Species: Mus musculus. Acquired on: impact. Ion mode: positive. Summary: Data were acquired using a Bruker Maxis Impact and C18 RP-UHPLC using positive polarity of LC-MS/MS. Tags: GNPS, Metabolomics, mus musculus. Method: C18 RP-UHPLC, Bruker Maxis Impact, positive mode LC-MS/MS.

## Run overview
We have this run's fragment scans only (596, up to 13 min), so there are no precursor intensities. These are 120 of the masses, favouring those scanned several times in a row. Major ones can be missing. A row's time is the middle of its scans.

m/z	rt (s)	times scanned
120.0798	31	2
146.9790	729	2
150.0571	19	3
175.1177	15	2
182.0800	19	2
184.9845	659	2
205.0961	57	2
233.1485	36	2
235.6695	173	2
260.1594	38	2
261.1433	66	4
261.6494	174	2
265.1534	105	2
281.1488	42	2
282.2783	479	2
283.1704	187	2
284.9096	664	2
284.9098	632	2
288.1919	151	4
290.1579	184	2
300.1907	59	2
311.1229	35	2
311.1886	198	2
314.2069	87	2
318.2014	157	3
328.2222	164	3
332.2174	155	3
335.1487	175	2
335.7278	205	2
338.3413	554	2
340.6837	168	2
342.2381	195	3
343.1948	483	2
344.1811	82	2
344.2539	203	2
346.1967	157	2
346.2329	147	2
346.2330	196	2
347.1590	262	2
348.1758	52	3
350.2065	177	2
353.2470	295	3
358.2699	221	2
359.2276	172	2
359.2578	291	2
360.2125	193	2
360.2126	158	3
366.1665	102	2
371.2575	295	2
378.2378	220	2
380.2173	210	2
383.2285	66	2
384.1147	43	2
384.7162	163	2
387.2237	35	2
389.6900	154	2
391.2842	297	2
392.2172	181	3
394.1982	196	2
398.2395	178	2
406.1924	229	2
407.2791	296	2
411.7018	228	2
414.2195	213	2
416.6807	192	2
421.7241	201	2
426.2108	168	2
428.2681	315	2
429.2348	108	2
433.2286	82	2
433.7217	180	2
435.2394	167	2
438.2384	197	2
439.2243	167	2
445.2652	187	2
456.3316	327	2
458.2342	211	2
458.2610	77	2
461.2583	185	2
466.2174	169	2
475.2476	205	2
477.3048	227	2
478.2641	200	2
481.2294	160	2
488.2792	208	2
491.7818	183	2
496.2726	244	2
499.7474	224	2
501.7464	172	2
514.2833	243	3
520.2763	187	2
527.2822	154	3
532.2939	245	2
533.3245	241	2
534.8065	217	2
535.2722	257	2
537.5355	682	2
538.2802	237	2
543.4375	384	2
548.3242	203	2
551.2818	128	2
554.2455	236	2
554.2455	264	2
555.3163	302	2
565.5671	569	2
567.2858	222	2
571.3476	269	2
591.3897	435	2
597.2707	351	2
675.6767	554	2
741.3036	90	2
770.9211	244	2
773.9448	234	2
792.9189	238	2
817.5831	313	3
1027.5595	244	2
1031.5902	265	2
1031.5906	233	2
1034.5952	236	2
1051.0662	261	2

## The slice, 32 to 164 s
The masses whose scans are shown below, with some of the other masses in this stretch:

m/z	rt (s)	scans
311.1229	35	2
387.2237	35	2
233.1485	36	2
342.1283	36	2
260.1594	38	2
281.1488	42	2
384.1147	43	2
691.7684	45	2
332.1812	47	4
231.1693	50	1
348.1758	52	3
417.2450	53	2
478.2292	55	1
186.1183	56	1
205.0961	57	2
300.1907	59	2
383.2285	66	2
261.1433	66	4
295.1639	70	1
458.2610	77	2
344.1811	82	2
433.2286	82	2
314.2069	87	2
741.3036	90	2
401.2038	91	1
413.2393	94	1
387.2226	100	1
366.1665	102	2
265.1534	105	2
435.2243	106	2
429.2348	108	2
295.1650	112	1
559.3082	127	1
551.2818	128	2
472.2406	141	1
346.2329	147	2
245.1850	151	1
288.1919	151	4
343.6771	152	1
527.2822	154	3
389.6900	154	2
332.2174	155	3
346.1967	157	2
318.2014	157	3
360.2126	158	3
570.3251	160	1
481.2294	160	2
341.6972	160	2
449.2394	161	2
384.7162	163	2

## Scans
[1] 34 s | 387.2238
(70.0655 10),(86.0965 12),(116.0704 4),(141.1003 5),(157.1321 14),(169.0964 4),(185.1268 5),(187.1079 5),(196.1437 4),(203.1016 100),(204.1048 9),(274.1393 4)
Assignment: Likely formula C17H30N4O6 ([M+H]+, ion C17H31N4O6+). Likely class: Polypeptides.
Possible structures for C17H30N4O6 [M+H]+ (probability): CC(C)CC(N)C(=O)NC(C)C(=O)N1CCCC1C(=O)NC(CO)C(=O)O (in silico) (0.07); CCC(C)C(N)C(=O)NC(C)C(=O)N1CCCC1C(=O)NC(CO)C(=O)O (in silico) (0.05); something else (0.88)
Peaks: 70.0655 C4H8N+; 86.0965 C5H12N+; 116.0704 C5H10NO2+; 157.1321 C8H17N2O+; 169.0964 C8H13N2O2+; 185.1268 C9H17N2O2+; 196.1437 C10H18N3O+ loss of C7H13NO5; 203.1016 C8H15N2O4+ loss of C9H16N2O2

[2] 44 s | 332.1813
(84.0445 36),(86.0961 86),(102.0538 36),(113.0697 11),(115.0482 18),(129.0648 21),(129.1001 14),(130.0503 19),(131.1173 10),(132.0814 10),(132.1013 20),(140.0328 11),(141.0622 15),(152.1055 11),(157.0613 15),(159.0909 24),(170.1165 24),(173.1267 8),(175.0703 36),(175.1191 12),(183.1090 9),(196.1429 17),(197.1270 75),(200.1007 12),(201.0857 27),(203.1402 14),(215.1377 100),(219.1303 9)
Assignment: Likely formula C14H25N3O6 ([M+H]+, ion C14H26N3O6+).
Possible structures for C14H25N3O6 [M+H]+ (probability): Ile-Glu-Ala, CCC(C)C(N)C(=O)NC(CCC(=O)O)C(=O)NC(C)C(=O)O (0.23); Glu-Ile-Ala, CCC(C)C(NC(=O)C(N)CCC(=O)O)C(=O)NC(C)C(=O)O (0.05); Ala-Glu-Ile, CCC(C)C(NC(=O)C(CCC(=O)O)NC(=O)C(C)N)C(=O)O (0.04); something else (0.68)
Peaks: 84.0445 C4H6NO+; 86.0961 C5H12N+; 102.0538 C4H8NO2+; 113.0697 C5H9N2O+; 129.0648 C5H9N2O2+; 131.1173 C6H15N2O+; 132.1013 C6H14NO2+; 140.0328 C6H6NO3+ loss of C8H20N2O3; 152.1055 C9H14NO+ loss of C5H12N2O5; 159.0909 C10H11N2+; 170.1165 C9H16NO2+ loss of C5H10N2O4; 173.1267 C8H17N2O2+ loss of C6H9NO4; 175.0703 C6H11N2O4+ loss of C8H15NO2; 196.1429 C10H18N3O+ loss of C4H8O5; 197.1270 C10H17N2O2+ loss of C4H9NO4; 200.1007 C8H14N3O3+ loss of C6H12O3; 201.0857 C8H13N2O4+ loss of C6H13NO2; 203.1402 C12H17N3+•; 215.1377 C10H19N2O3+ loss of C4H7NO3

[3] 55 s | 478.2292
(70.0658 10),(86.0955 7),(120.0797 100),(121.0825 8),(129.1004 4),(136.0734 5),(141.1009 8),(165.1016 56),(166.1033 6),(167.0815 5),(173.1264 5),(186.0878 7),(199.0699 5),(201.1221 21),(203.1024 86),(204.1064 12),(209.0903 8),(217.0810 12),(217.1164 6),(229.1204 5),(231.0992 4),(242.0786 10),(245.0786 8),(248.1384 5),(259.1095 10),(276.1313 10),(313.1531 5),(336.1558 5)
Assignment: Likely formula C22H31N5O7 ([M+H]+, ion C22H32N5O7+). Likely class: Polypeptides.
Possible structures for C22H31N5O7 [M+H]+ (probability): NC(=O)CCC(NC(=O)C(N)Cc1ccccc1)C(=O)N1CCCC1C(=O)NC(CO)C(=O)O (in silico) (0.21); something else (0.79)
Peaks: 86.0955 C5H12N+; 141.1009 C7H13N2O+; 165.1016 C9H13N2O+; 173.1264 C8H17N2O2+; 199.0699 C8H11N2O4+; 201.1221 C9H17N2O3+; 209.0903 C10H13N2O3+; 217.0810 C8H13N2O5+; 217.1164 C9H17N2O4+; 229.1204 C15H17O2+; 231.0992 C14H15O3+; 242.0786 C14H12NO3+; 245.0786 C14H13O4+; 248.1384 C13H18N3O2+; 259.1095 C19H15O+; 276.1313 C14H18N3O3+; 313.1531 C18H21N2O3+ loss of C4H11N3O4

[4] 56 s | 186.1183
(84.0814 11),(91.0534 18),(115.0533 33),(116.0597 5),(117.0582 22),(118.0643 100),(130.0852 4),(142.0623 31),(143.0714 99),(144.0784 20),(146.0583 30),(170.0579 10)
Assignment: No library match. No formula scored well.

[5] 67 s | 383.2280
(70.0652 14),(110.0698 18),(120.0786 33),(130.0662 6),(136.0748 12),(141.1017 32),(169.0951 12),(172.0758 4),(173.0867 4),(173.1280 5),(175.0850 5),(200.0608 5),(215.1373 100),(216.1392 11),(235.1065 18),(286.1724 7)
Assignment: Likely formula C18H30N4O5 ([M+H]+, ion C18H31N4O5+). Likely class: Polypeptides.
Possible structures for C18H30N4O5 [M+H]+ (probability): CC(NC(=O)C1CCCN1)C(=O)N1CCCC1C(=O)NC(C(=O)O)C(C)C (in silico) (0.21); something else (0.79)
Peaks: 70.0652 C4H8N+; 110.0698 C5H8N3+; 136.0748 C8H10NO+; 141.1017 C7H13N2O+; 169.0951 C8H13N2O2+; 173.1280 C8H17N2O2+; 175.0850 C10H11N2O+; 215.1373 C10H19N2O3+ loss of C8H12N2O2; 235.1065 C12H15N2O3+ loss of C6H16N2O2

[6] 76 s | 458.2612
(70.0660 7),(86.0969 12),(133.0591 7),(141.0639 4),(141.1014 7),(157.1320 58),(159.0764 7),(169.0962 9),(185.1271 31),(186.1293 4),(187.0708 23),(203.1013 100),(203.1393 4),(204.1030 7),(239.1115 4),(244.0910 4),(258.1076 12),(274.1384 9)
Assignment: Likely formula C20H35N5O7 ([M+H]+, ion C20H36N5O7+).
Possible structures for C20H35N5O7 [M+H]+ (probability): CC(C)CC(NC(=O)C(C)N)C(=O)NC(C)C(=O)N1CCCC1C(=O)NC(CO)C(=O)O (in silico) (0.11); CCC(C)C(NC(=O)C(C)N)C(=O)NC(C)C(=O)N1CCCC1C(=O)NC(CO)C(=O)O (in silico) (0.04); something else (0.85)
Peaks: 133.0591 C4H9N2O3+; 141.1014 C7H13N2O+; 157.1320 C8H17N2O+; 169.0962 C8H13N2O2+; 185.1271 C9H17N2O2+; 187.0708 C7H11N2O4+; 203.1013 C8H15N2O4+; 244.0910 C9H14N3O5+; 258.1076 C10H16N3O5+; 274.1384 C11H20N3O5+ loss of C9H16N2O2

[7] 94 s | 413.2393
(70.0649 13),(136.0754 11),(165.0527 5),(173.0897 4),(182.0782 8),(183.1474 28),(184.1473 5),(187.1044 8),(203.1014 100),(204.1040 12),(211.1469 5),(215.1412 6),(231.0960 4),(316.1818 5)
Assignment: Likely formula C19H32N4O6 ([M+H]+, ion C19H33N4O6+). Likely class: Polypeptides.
Possible structures for C19H32N4O6 [M+H]+ (probability): CCC(C)C(NC(=O)C1CCCN1)C(=O)N1CCCC1C(=O)NC(CO)C(=O)O (in silico) (0.11); CC(C)CC(NC(=O)C1CCCN1)C(=O)N1CCCC1C(=O)NC(CO)C(=O)O (in silico) (0.04); something else (0.85)
Peaks: 70.0649 C4H8N+; 136.0754 C8H10NO+; 165.0527 C9H9O3+; 183.1474 C10H19N2O+; 203.1014 C8H15N2O4+; 211.1469 C16H19+; 215.1412 C15H19O+ loss of C4H14N4O5; 231.0960 C9H15N2O5+ loss of C10H18N2O

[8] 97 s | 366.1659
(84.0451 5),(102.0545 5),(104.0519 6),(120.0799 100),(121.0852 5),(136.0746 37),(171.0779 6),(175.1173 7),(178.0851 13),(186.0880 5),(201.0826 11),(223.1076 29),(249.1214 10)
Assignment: Likely formula C17H23N3O6 ([M+H]+, ion C17H24N3O6+). A better scan would help confirm this.
Possible structures for C17H23N3O6 [M+H]+ (probability): Glu-Ala-Phe, CC(NC(=O)C(N)CCC(=O)O)C(=O)NC(Cc1ccccc1)C(=O)O (0.43); something else (0.57)
Peaks: 102.0545 C4H8NO2+; 136.0746 C8H10NO+; 178.0851 C10H12NO2+ loss of C7H12N2O4; 249.1214 C13H17N2O3+ loss of C4H7NO3

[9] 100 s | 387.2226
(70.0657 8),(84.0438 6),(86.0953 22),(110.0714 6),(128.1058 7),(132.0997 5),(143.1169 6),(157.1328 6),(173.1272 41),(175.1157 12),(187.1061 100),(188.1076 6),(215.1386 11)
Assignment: Ion formula probably C17H31N4O6+.
Peaks: 84.0438 C4H6NO+; 86.0953 C5H12N+; 110.0714 C5H8N3+; 128.1058 C7H14NO+; 143.1169 C7H15N2O+; 157.1328 C8H17N2O+; 173.1272 C8H17N2O2+; 187.1061 C8H15N2O3+

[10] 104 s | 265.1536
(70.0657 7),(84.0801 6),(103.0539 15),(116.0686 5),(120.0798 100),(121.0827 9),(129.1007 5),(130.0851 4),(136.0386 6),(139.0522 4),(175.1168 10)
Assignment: Likely formula C14H20N2O3 ([M+H]+, ion C14H21N2O3+). Likely class: Carboxylic acids and derivatives.
Peaks: 84.0801 C5H10N+ loss of C9H11NO3; 103.0539 C8H7+ loss of C6H14N2O3; 129.1007 C6H13N2O+ loss of C8H8O2; 130.0851 C6H12NO2+ loss of C8H9NO; 136.0386 C7H6NO2+ loss of C7H15NO

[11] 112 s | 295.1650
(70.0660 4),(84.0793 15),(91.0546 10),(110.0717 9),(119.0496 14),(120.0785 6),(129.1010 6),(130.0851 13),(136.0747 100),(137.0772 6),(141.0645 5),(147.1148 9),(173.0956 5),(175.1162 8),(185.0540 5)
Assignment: Likely H-Tyr-Leu-OH, CC(C)CC(NC(=O)C(N)Cc1ccc(O)cc1)C(=O)O or a close isomer (C15H22N2O4, [M+H]+). Likely class: Carboxylic acids and derivatives.
Possible structures for C15H22N2O4 [M+H]+ (probability): H-Tyr-Leu-OH, CC(C)CC(NC(=O)C(N)Cc1ccc(O)cc1)C(=O)O (0.38); H-Tyr-Ile-OH, CCC(C)C(NC(=O)C(N)Cc1ccc(O)cc1)C(=O)O (0.09); something else (0.53)
Peaks: 84.0793 C5H10N+; 129.1010 C6H13N2O+ loss of C9H10O3; 130.0851 C6H12NO2+ loss of C9H11NO2; 136.0747 C8H10NO+ loss of C7H13NO3; 141.0645 C6H9N2O2+ loss of C9H14O2; 173.0956 C12H13O+ loss of C3H10N2O3; 185.0540 C7H9N2O4+ loss of C8H14

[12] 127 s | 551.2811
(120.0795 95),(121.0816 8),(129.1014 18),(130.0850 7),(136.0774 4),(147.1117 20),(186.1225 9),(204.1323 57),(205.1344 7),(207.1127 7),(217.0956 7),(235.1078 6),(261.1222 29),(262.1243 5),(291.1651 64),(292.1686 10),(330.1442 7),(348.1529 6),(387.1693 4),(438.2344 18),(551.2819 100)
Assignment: Likely formula C25H38N6O8 ([M+H]+, ion C25H39N6O8+).
Possible structures for C25H38N6O8 [M+H]+ (probability): CC(=O)NC(C)C(=O)NC(Cc1ccccc1)C(=O)NC(CO)C(=O)NCC(=O)NC(CCCCN)C(=O)O (in silico) (0.23); something else (0.77)
Peaks: 129.1014 C6H13N2O+; 130.0850 C6H12NO2+; 147.1117 C6H15N2O2+; 186.1225 C8H16N3O2+; 204.1323 C8H18N3O3+; 217.0956 C12H13N2O2+; 261.1222 C14H17N2O3+; 291.1651 C11H23N4O5+; 348.1529 C17H22N3O5+; 551.2819 C25H39N6O8+ precursor

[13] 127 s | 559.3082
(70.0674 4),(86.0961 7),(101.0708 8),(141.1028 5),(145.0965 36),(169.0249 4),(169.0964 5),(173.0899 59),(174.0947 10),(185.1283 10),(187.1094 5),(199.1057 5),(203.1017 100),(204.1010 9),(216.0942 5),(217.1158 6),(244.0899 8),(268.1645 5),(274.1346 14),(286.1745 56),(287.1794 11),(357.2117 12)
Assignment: Likely formula C24H42N6O9 ([M+H]+, ion C24H43N6O9+). Likely class: Polypeptides.
Peaks: 86.0961 C5H12N+; 101.0708 C4H9N2O+; 145.0965 C6H13N2O2+; 169.0964 C8H13N2O2+; 199.1057 C9H15N2O3+; 204.1010 C12H14NO2+; 268.1645 C13H22N3O3+; 274.1346 C6H20N5O7+; 286.1745 C13H24N3O4+; 357.2117 C16H29N4O5+

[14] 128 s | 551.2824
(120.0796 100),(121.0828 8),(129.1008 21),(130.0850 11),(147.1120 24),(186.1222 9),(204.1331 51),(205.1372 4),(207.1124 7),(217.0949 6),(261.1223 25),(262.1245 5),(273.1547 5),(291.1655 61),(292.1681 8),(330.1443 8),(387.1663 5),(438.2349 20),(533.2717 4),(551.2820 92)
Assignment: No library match. Tentative formulas, best first: C25H39N6O8+ 0.19. Small ions: 147.1120 C6H15N2O2+.

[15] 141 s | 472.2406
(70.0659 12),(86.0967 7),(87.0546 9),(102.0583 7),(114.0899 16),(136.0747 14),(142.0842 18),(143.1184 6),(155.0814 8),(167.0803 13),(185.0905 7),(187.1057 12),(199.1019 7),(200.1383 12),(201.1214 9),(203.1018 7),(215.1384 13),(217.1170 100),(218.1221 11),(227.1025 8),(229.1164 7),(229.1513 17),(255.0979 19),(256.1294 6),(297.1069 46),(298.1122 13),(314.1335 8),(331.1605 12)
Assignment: Likely formula C20H33N5O8 ([M+H]+, ion C20H34N5O8+).
Possible structures for C20H33N5O8 [M+H]+ (probability): CC(=O)NC(C(=O)NC(CC(N)=O)C(=O)N1CCCC1C(=O)NC(C(=O)O)C(C)O)C(C)C (in silico) (0.17); something else (0.83)
Peaks: 86.0967 C5H12N+; 87.0546 C3H7N2O+; 114.0899 C6H12NO+; 136.0747 C8H10NO+; 155.0814 C7H11N2O2+; 167.0803 C8H11N2O2+; 185.0905 C8H13N2O3+; 187.1057 C8H15N2O3+; 199.1019 C4H15N4O5+; 200.1383 C9H18N3O2+; 201.1214 C9H17N2O3+; 203.1018 C8H15N2O4+; 215.1384 C10H19N2O3+; 217.1170 C9H17N2O4+; 229.1164 C10H17N2O4+; 255.0979 C14H13N3O2+•; 297.1069 C13H17N2O6+ loss of C7H17N3O2; 314.1335 C13H20N3O6+ loss of C7H14N2O2

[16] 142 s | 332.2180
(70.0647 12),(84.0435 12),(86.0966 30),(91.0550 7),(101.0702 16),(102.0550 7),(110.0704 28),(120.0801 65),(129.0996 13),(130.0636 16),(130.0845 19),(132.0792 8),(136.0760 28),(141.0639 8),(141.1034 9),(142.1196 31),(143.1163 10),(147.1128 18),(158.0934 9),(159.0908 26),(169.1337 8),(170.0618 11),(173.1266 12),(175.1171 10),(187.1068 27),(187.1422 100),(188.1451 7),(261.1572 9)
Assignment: Likely formula C15H29N3O5 ([M+H]+, ion C15H30N3O5+).
Peaks: 70.0647 C4H8N+; 84.0435 C4H6NO+; 86.0966 C5H12N+; 101.0702 C4H9N2O+; 102.0550 C4H8NO2+; 110.0704 C5H8N3+; 130.0636 C9H8N+; 130.0845 C6H12NO2+; 132.0792 C9H10N+; 141.0639 C6H9N2O2+ loss of C9H21NO3; 143.1163 C7H15N2O+ loss of C8H15NO4; 159.0908 C10H11N2+; 173.1266 C8H17N2O2+ loss of C7H13NO3; 187.1068 C8H15N2O3+ loss of C7H15NO2; 187.1422 C9H19N2O2+ loss of C6H11NO3; 261.1572 C15H21N2O2+

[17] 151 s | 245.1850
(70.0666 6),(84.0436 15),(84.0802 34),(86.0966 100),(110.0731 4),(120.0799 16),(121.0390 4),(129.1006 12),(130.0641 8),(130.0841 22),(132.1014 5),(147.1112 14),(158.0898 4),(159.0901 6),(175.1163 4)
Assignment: Ion formula probably C12H25N2O3+. A better scan would help confirm this.
Possible structures for C12H24N2O3 [M+H]+ (probability): Leucylleucine, CC(C)CC(N)C(=O)NC(CC(C)C)C(=O)O (0.23); H-Leu-Ile-OH, CCC(C)C(NC(=O)C(N)CC(C)C)C(=O)O (0.08); H-Ile-Leu-OH, CCC(C)C(N)C(=O)NC(CC(C)C)C(=O)O (0.03); something else (0.66)
Peaks: 84.0436 C4H6NO+ loss of C8H19NO2; 84.0802 C5H10N+ loss of C7H15NO3; 86.0966 C5H12N+ loss of C7H13NO3; 129.1006 C6H13N2O+ loss of C6H12O2; 130.0641 C9H8N+; 132.1014 C6H14NO2+ loss of C6H11NO; 147.1112 C6H15N2O2+ loss of C6H10O

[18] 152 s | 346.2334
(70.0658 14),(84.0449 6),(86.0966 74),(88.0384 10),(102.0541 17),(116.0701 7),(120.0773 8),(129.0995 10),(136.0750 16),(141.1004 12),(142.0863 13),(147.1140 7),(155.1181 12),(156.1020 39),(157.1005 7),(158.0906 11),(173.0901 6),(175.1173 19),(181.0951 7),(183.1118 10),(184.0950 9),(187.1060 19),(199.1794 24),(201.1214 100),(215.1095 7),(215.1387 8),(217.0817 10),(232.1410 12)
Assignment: Likely formula C16H31N3O5 ([M+H]+, ion C16H32N3O5+). Likely class: Polypeptides. A better scan would help confirm this.
Peaks: 86.0966 C5H12N+; 88.0384 C3H6NO2+; 102.0541 C4H8NO2+; 116.0701 C5H10NO2+; 136.0750 C8H10NO+; 141.1004 C7H13N2O+; 142.0863 C7H12NO2+; 157.1005 C12H13+; 158.0906 C6H12N3O2+ loss of C10H20O3; 173.0901 C7H13N2O3+ loss of C9H19NO2; 181.0951 C9H13N2O2+; 183.1118 C9H15N2O2+ loss of C7H17NO3; 184.0950 C9H14NO3+ loss of C7H18N2O2; 187.1060 C8H15N2O3+ loss of C8H17NO2; 199.1794 C11H23N2O+ loss of C5H9NO4; 201.1214 C9H17N2O3+ loss of C7H15NO2

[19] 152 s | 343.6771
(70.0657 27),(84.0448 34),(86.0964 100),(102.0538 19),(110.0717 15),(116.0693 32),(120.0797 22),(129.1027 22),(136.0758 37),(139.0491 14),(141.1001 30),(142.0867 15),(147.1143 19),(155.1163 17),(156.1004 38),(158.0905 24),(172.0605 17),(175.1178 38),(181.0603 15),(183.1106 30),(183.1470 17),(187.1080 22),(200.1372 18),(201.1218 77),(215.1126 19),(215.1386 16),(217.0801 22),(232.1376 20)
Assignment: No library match. No formula scored well. Small ions: 139.0491 C6H7N2O2+, 116.0693 C5H10NO2+, 102.0538 C4H8NO2+, 86.0964 C5H12N+. Possible markers: 86.0964 (leucine or isoleucine immonium).

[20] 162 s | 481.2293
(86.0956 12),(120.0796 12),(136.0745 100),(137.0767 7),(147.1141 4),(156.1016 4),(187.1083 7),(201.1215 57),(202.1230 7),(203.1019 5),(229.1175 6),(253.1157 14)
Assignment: Ion formula C22H33N4O8+; adduct and structure open. Likely class: Polypeptides.
Peaks: 86.0956 C5H12N+; 136.0745 C8H10NO+; 156.1016 C8H14NO2+; 201.1215 C9H17N2O3+; 203.1019 C8H15N2O4+; 229.1175 C10H17N2O4+; 253.1157 C12H17N2O4+

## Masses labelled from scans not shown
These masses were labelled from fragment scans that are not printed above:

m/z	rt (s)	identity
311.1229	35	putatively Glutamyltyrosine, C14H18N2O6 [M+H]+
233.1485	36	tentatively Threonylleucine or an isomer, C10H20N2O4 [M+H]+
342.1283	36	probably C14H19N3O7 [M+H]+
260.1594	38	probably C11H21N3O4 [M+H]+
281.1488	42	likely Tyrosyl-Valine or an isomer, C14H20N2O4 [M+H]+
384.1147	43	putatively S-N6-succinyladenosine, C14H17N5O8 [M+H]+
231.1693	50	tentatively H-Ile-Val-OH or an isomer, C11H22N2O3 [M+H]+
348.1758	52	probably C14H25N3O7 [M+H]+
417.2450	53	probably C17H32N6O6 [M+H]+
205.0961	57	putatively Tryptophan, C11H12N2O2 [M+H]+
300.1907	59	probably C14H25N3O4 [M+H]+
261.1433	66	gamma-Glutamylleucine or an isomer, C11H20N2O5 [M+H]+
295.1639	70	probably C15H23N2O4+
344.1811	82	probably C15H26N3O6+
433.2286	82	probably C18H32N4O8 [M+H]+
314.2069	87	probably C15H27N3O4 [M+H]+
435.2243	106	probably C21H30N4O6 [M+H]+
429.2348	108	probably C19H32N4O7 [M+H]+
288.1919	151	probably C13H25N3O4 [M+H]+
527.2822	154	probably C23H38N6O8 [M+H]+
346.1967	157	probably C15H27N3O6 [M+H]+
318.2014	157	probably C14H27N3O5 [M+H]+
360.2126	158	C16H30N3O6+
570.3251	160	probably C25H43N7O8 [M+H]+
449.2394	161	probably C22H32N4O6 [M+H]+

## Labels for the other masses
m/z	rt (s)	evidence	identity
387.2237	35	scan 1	probably C17H30N4O6 [M+H]+
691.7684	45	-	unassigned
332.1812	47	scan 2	probably C14H25N3O6 [M+H]+
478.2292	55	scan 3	probably C22H31N5O7 [M+H]+
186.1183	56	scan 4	unassigned
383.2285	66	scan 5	probably C18H30N4O5 [M+H]+
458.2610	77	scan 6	probably C20H35N5O7 [M+H]+
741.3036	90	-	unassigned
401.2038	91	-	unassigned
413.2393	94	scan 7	probably C19H32N4O6 [M+H]+
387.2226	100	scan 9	tentatively C17H31N4O6+
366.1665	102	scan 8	probably C17H23N3O6 [M+H]+
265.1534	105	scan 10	probably C14H20N2O3 [M+H]+
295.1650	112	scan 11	likely H-Tyr-Leu-OH or an isomer, C15H22N2O4 [M+H]+
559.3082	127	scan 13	probably C24H42N6O9 [M+H]+
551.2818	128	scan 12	probably C25H38N6O8 [M+H]+
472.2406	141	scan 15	probably C20H33N5O8 [M+H]+
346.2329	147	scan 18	probably C16H31N3O5 [M+H]+
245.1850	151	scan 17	tentatively C12H25N2O3+
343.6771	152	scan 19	unassigned
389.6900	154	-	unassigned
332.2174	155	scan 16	probably C15H29N3O5 [M+H]+
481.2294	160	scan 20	C22H33N4O8+
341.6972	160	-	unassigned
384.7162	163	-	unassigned